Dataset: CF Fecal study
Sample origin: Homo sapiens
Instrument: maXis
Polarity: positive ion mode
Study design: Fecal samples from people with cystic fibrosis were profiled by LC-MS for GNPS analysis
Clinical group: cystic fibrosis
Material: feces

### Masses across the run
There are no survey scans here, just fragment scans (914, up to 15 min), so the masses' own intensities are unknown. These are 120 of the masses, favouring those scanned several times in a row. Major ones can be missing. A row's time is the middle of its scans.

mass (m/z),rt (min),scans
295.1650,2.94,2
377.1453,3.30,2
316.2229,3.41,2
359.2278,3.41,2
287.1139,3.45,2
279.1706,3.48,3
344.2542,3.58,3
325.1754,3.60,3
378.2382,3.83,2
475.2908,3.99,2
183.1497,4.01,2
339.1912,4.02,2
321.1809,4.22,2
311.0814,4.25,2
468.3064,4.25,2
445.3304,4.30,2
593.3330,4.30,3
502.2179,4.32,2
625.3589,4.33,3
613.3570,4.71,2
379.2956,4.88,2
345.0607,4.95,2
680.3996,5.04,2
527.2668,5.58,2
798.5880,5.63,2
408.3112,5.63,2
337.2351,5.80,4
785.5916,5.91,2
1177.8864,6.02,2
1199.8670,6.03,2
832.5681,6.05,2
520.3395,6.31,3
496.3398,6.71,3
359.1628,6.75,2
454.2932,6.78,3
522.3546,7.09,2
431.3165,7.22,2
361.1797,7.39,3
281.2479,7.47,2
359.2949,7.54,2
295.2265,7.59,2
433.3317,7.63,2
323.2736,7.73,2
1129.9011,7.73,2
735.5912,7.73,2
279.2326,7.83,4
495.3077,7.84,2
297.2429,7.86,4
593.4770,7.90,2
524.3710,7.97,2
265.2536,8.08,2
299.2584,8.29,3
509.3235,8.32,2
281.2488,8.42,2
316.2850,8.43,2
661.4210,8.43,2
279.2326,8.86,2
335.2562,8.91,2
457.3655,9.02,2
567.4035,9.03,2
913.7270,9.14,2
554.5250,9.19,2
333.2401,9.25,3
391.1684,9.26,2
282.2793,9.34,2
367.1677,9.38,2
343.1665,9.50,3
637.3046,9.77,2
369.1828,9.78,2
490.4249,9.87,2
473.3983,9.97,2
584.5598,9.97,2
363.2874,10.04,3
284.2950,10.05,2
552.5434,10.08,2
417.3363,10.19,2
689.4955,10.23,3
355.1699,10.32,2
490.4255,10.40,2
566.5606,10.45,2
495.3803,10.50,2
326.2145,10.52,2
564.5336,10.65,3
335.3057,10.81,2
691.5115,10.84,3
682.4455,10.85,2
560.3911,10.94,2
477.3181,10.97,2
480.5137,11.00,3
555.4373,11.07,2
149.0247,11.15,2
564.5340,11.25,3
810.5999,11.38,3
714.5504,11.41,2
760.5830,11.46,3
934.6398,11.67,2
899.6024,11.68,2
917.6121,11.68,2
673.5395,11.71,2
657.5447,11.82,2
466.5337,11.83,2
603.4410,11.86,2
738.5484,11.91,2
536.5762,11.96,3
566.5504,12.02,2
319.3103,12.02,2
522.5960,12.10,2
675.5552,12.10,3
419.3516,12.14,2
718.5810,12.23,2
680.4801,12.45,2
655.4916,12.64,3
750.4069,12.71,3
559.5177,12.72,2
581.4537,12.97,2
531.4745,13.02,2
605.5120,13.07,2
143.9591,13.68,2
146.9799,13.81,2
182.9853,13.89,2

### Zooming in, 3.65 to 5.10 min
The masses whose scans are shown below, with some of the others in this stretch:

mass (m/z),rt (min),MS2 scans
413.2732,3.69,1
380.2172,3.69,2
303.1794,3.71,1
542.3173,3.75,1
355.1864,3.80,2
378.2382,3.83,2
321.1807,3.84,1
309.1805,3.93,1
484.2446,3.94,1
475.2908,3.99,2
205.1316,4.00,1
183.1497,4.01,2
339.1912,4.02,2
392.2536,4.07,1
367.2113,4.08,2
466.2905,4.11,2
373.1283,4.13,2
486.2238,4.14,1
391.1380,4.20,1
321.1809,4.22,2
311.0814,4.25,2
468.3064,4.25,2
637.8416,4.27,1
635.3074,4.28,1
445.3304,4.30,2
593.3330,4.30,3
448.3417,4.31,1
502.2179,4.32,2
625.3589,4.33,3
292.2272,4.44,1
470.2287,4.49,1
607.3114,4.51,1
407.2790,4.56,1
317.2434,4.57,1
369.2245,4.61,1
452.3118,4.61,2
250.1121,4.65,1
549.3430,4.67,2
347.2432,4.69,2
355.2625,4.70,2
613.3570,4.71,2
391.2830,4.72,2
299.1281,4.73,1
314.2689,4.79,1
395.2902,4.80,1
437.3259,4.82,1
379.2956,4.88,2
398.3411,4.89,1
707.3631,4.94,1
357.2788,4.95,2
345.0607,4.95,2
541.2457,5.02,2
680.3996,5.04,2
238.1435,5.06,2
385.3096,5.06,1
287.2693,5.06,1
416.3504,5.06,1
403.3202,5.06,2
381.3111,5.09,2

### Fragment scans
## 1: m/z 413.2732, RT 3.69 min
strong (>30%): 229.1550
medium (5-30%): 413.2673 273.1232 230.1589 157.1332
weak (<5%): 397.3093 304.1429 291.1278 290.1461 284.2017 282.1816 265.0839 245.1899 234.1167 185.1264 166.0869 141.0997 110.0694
Likely formula C20H36N4O5 ([M+H]+, ion C20H37N4O5+). A better scan would help confirm this.
Fragment ions: 157.1332 C8H17N2O+ | 229.1550 C11H21N2O3+ | 245.1899 C17H25O+

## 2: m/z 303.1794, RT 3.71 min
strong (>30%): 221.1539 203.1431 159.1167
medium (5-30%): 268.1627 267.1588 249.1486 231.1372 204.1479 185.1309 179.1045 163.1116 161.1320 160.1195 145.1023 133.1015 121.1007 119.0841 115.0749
Likely formula C15H26O6 ([M+H]+, ion C15H27O6+).
Fragment ions: 115.0749 C6H11O2+ | 121.1007 C9H13+ | 133.1015 C10H13+ | 159.1167 C12H15+ | 161.1320 C12H17+ | 163.1116 C11H15O+ | 203.1431 C14H19O+ | 221.1539 C14H21O2+ | 231.1372 C15H19O2+ | 249.1486 C15H21O3+ (loss of 3 H2O) | 267.1588 C15H23O4+ (loss of 2 H2O)

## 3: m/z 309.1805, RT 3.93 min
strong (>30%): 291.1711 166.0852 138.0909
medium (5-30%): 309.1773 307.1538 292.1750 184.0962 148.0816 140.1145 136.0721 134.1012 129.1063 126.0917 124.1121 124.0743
By mass alone: 126.0917 C7H12NO+, 124.1121 C8H14N+.

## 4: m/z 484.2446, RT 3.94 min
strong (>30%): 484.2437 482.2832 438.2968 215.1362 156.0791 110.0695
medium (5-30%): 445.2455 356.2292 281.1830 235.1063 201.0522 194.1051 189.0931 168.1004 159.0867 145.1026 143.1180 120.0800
By mass alone: 143.1180 C7H15N2O+, 120.0800 C8H10N+. Commonly read as 120.0800 (phenylalanine immonium), though other structures fit.

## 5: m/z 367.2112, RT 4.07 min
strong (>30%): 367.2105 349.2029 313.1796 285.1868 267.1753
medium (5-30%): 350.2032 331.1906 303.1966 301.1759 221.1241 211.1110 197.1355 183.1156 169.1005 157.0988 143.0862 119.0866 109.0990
Likely formula C20H30O6 ([M+H]+, ion C20H31O6+).

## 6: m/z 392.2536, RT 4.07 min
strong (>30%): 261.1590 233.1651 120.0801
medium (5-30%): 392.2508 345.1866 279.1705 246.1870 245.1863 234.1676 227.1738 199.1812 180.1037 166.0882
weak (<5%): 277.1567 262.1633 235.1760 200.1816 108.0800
Tentatively Phe-Ile-Leu, CCC(C)C(NC(=O)C(N)Cc1ccccc1)C(=O)NC(CC(C)C)C(=O)O or a related isomer (C21H33N3O4, [M+H]+). Likely class: Polypeptides.
Fragment ions: 108.0800 C7H10N+ | 120.0801 C8H10N+ | 199.1812 C11H23N2O+ | 233.1651 C14H21N2O+ | 245.1863 C12H25N2O3+ | 261.1590 C15H21N2O2+ | 279.1705 C15H23N2O3+ | 392.2508 precursor

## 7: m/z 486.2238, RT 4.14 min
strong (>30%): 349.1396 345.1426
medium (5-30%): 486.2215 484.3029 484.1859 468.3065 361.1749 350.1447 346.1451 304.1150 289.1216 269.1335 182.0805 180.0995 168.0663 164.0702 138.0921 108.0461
By mass alone: 168.0663 C8H10NO3+, 138.0921 C8H12NO+.

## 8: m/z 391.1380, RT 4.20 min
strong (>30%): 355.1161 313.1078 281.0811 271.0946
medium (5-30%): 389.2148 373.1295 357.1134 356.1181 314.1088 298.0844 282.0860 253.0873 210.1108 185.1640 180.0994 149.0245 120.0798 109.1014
Losses from the precursor: 2 H2O to 355.1161. By mass alone: 109.1014 C8H13+.

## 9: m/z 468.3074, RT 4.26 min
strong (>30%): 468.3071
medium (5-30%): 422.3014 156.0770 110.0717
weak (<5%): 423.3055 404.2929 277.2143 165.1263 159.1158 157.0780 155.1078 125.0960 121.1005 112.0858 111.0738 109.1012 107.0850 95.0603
Likely formula C24H41N3O6 ([M+H]+, ion C24H42N3O6+).
Fragment ions: 95.0603 C5H7N2+ | 109.1012 C8H13+ | 110.0717 C5H8N3+ | 125.0960 C8H13O+ | 156.0770 C6H10N3O2+ | 422.3014 C23H40N3O4+ (loss of CH2O2) | 468.3071 precursor

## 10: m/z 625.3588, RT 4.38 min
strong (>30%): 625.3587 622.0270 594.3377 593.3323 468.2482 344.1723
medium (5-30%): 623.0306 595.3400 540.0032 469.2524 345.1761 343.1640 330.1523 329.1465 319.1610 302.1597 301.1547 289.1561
Likely formula C34H48N4O7 ([M+H]+, ion C34H49N4O7+).
Fragment ions: 289.1561 C16H21N2O3+ | 301.1547 C17H21N2O3+ | 319.1610 C12H23N4O6+ | 329.1465 C13H21N4O6+ | 343.1640 C19H23N2O4+ | 344.1723 C19H24N2O4+• | 468.2482 C26H34N3O5+ | 593.3323 C33H45N4O6+ (loss of CH4O) | 625.3587 precursor

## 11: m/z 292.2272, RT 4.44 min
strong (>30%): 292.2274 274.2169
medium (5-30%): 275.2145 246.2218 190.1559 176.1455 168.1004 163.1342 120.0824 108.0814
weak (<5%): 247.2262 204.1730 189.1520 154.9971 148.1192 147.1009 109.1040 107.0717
Ion formula C18H30NO2+; adduct and structure open. A better scan would help confirm this.

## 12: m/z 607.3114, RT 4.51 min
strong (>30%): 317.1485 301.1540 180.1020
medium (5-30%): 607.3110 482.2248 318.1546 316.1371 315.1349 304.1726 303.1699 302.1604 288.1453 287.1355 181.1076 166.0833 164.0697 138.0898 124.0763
Likely formula C33H42N4O7 ([M+H]+, ion C33H43N4O7+).
Chance of each structure for C33H42N4O7 [M+H]+: C=CC1=C(C)C(Cc2[nH]c(Cc3[nH]c(C=C4NC(=O)C(C)C4CC)c(C)c3CCC(=O)O)c(CC(O)C(=O)O)c2C)NC1=O: 0.08 | C=CC1=C(C)C(Cc2[nH]c(Cc3[nH]c(C=C4NC(=O)C(C)C4CCO)c(C)c3CCC(=O)O)c(CCC(=O)O)c2C)NC1=O: 0.04 | C=CC1=C(C)C(Cc2[nH]c(Cc3[nH]c(C=C4NC(=O)C(C)C4C(C)O)c(C)c3CCC(=O)O)c(CCC(=O)O)c2C)NC1=O: 0.04 | CC=C1C(=O)NC(Cc2[nH]c(Cc3[nH]c(C=C4NC(=O)C(C)C4CC)c(C)c3CCC(=O)O)c(CCC(=O)O)c2C)C1=CO: 0.03 | not listed: 0.81
Fragment ions: 124.0763 C7H10NO+ | 164.0697 C9H10NO2+ | 180.1020 C10H14NO2+ | 287.1355 C11H19N4O5+ | 288.1453 C13H22NO6+ | 301.1540 C17H21N2O3+ | 302.1604 C14H24NO6+ | 303.1699 C17H23N2O3+ | 315.1349 C17H19N2O4+ | 317.1485 C17H21N2O4+ | 607.3110 precursor

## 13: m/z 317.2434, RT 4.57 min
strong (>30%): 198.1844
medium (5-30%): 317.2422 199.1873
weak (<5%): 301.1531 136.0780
Likely 2-[2-(decanoylamino)ethyl-(2-hydroxyethyl)amino]acetic acid, CCCCCCCCCC(=O)NCCN(CCO)CC(=O)O (C16H32N2O4, [M+H]+). Likely class: Carboxylic acids and derivatives.
Chance of each structure for C16H32N2O4 [M+H]+: 2-[2-(decanoylamino)ethyl-(2-hydroxyethyl)amino]acetic acid, CCCCCCCCCC(=O)NCCN(CCO)CC(=O)O: 0.77 | not listed: 0.23
Fragment ions: 198.1844 C12H24NO+ | 317.2422 precursor

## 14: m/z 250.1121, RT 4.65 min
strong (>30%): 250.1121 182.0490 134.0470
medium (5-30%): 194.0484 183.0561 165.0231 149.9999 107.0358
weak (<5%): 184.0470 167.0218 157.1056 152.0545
Likely formula C11H15N5S ([M+H]+, ion C11H16N5S+). Likely class: Imidazopyrimidines.
Chance of each structure for C11H15N5S [M+H]+: N-(3-methylbut-2-enyl)-2-methylsulfanyl-7H-purin-6-amine, CSc1nc(NCC=C(C)C)c2[nH]cnc2n1: 0.34 | not listed: 0.66
Fragment ions: 107.0358 C4H3N4+ | 134.0470 C5H4N5+ | 165.0231 C6H5N4S+ (loss of C5H11N) | 182.0490 C6H8N5S+ (loss of C5H8) | 194.0484 C7H8N5S+ (loss of C4H8) | 250.1121 precursor

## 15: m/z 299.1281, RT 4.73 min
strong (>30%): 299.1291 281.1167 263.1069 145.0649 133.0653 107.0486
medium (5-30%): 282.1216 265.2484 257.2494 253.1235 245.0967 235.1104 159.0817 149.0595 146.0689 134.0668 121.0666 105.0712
Tentative: Enterolactone (C18H18O4, [M+H]+), O=C1OCC(Cc2cccc(O)c2)C1Cc1cccc(O)c1, or a close isomer.
Fragment ions: 107.0486 C7H7O+ | 133.0653 C9H9O+ | 145.0649 C10H9O+ | 149.0595 C9H9O2+ | 235.1104 C17H15O+ (loss of CH2O2 + H2O) | 245.0967 C18H13O+ (loss of 3 H2O) | 253.1235 C17H17O2+ (loss of CH2O2) | 263.1069 C18H15O2+ (loss of 2 H2O) | 281.1167 C18H17O3+ (loss of H2O) | 299.1291 precursor

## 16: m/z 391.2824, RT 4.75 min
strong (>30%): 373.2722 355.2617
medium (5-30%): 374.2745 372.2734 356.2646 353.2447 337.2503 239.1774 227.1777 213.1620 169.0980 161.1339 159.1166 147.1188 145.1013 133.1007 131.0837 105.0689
Ion formula C24H39O4+; adduct and structure open. A better scan would help confirm this.
Fragment ions: 105.0689 C8H9+ | 133.1007 C10H13+ | 145.1013 C11H13+ | 159.1166 C12H15+ | 355.2617 C24H35O2+ (loss of 2 H2O) | 373.2722 C24H37O3+ (loss of H2O)

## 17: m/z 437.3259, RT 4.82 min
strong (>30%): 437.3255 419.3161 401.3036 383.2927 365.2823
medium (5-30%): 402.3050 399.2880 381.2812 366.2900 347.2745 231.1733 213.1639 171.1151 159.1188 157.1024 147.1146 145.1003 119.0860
Ion formula C26H45O5+; adduct and structure open.
Fragment ions: 119.0860 C9H11+ | 145.1003 C11H13+ | 213.1639 C16H21+ | 231.1733 C16H23O+ | 347.2745 C26H35+ | 365.2823 C26H37O+ | 366.2900 C26H38O+• | 383.2927 C26H39O2+ (loss of 3 H2O) | 401.3036 C26H41O3+ (loss of 2 H2O) | 419.3161 C26H43O4+ (loss of H2O) | 437.3255 precursor

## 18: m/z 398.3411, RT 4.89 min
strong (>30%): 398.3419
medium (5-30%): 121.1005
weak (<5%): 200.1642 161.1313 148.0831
Ion formula probably C27H44NO+.

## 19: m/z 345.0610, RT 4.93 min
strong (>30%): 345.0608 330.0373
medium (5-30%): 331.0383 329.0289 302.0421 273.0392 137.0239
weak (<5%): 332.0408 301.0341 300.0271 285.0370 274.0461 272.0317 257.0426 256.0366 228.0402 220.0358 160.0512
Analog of 3-O-methylquercetin (COc1c(-c2ccc(O)c(O)c2)oc2cc(O)cc(O)c2c1=O); mass difference +27.9949, +CO. Likely C17H12O8, observed as [M+H]+. The link is tentative.
Fragment ions: 137.0239 C7H5O3+ | 273.0392 C14H9O6+ (loss of C3H4O2) | 301.0341 C15H9O7+ (loss of C2H4O) | 302.0421 C15H10O7+• | 329.0289 C16H9O8+ (loss of CH4) | 330.0373 C16H10O8+• | 345.0608 precursor

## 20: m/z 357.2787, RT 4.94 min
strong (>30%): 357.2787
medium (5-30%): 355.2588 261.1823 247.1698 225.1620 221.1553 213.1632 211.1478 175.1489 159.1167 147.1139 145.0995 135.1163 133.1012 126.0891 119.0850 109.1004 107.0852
Ion formula C24H37O2+; adduct and structure open.
Fragment ions: 107.0852 C8H11+ | 109.1004 C8H13+ | 119.0850 C9H11+ | 133.1012 C10H13+ | 135.1163 C10H15+ | 159.1167 C12H15+ | 175.1489 C13H19+ | 211.1478 C16H19+ | 213.1632 C16H21+ | 247.1698 C16H23O2+ | 357.2787 precursor

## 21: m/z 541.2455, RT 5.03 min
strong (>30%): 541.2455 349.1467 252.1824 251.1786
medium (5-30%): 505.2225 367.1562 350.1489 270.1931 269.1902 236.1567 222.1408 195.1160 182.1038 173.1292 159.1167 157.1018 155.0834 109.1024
By mass alone: 159.1167 C12H15+, 157.1018 C12H13+.

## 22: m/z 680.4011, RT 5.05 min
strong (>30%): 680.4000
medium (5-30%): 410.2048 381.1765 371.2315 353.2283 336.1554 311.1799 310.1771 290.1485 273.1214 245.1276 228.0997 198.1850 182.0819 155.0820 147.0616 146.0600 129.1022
By mass alone: 129.1022 C6H13N2O+.

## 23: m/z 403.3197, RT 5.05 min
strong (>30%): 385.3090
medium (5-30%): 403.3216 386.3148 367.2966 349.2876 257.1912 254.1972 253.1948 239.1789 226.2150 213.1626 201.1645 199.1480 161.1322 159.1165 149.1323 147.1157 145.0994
Ion formula C26H43O3+; adduct and structure open.
Fragment ions: 149.1323 C11H17+ | 159.1165 C12H15+ | 161.1322 C12H17+ | 199.1480 C15H19+ | 201.1645 C15H21+ | 213.1626 C16H21+ | 257.1912 C18H25O+ | 349.2876 C26H37+ (loss of 3 H2O) | 385.3090 C26H41O2+ (loss of H2O) | 403.3216 precursor

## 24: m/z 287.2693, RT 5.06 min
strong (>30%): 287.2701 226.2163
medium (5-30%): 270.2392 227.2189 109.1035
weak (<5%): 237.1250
Formula candidates: C16H35N2O2+, score 0.71. If right, neutral C16H34N2O2, [M+H]+.

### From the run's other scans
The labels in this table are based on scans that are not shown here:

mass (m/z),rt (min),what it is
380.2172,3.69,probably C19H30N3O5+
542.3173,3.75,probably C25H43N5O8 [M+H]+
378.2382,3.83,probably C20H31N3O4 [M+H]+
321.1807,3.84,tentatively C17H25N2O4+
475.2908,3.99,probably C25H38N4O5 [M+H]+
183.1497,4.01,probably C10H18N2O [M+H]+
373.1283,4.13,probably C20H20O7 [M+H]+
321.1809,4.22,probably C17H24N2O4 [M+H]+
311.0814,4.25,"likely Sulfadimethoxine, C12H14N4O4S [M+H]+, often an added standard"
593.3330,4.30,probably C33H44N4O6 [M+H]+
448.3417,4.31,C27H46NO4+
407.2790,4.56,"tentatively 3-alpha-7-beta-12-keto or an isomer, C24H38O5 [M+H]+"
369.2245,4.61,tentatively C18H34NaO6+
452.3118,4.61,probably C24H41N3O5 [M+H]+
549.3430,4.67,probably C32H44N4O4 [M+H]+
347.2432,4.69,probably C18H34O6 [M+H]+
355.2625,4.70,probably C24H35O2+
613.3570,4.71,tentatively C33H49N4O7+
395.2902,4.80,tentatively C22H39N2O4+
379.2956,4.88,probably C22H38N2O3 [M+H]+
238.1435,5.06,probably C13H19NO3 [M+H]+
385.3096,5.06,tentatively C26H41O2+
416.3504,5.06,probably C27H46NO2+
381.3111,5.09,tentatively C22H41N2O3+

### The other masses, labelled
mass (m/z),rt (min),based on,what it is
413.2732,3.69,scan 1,probably C20H36N4O5 [M+H]+
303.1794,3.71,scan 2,probably C15H26O6 [M+H]+
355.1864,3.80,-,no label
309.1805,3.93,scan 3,no label
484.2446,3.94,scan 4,no label
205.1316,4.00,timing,probably [M+Na]+ of the molecule that gives 183.1497 (C10H18N2O)
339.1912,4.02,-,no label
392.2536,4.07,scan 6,"tentatively Phe-Ile-Leu or an isomer, C21H33N3O4 [M+H]+"
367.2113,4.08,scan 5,probably C20H30O6 [M+H]+
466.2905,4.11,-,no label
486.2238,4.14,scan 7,no label
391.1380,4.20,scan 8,no label
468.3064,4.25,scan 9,probably C24H41N3O6 [M+H]+
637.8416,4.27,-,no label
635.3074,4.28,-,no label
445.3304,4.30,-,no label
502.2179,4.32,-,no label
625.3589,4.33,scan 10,probably C34H48N4O7 [M+H]+
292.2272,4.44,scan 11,probably C18H30NO2+
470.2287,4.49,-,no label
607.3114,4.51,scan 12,probably C33H42N4O7 [M+H]+
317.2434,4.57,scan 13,"likely 2-[2-(decanoylamino)ethyl-(2-hydroxyethyl)amino]acetic acid, C16H32N2O4 [M+H]+, usually a lab contaminant"
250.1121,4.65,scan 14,probably C11H15N5S [M+H]+
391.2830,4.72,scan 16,probably C24H39O4+
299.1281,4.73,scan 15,"tentatively Enterolactone or an isomer, C18H18O4 [M+H]+"
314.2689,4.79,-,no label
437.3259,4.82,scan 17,C26H45O5+
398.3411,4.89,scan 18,tentatively C27H44NO+
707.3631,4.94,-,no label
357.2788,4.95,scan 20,C24H37O2+
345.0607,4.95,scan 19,probably C17H12O8 [M+H]+
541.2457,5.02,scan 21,no label
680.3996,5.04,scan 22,no label
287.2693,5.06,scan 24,no label
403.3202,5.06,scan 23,C26H43O3+

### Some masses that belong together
- At 4.01 min, 2 masses probably come from one molecule, C10H18N2O: 183.1497 [M+H]+ and 205.1316 [M+Na]+.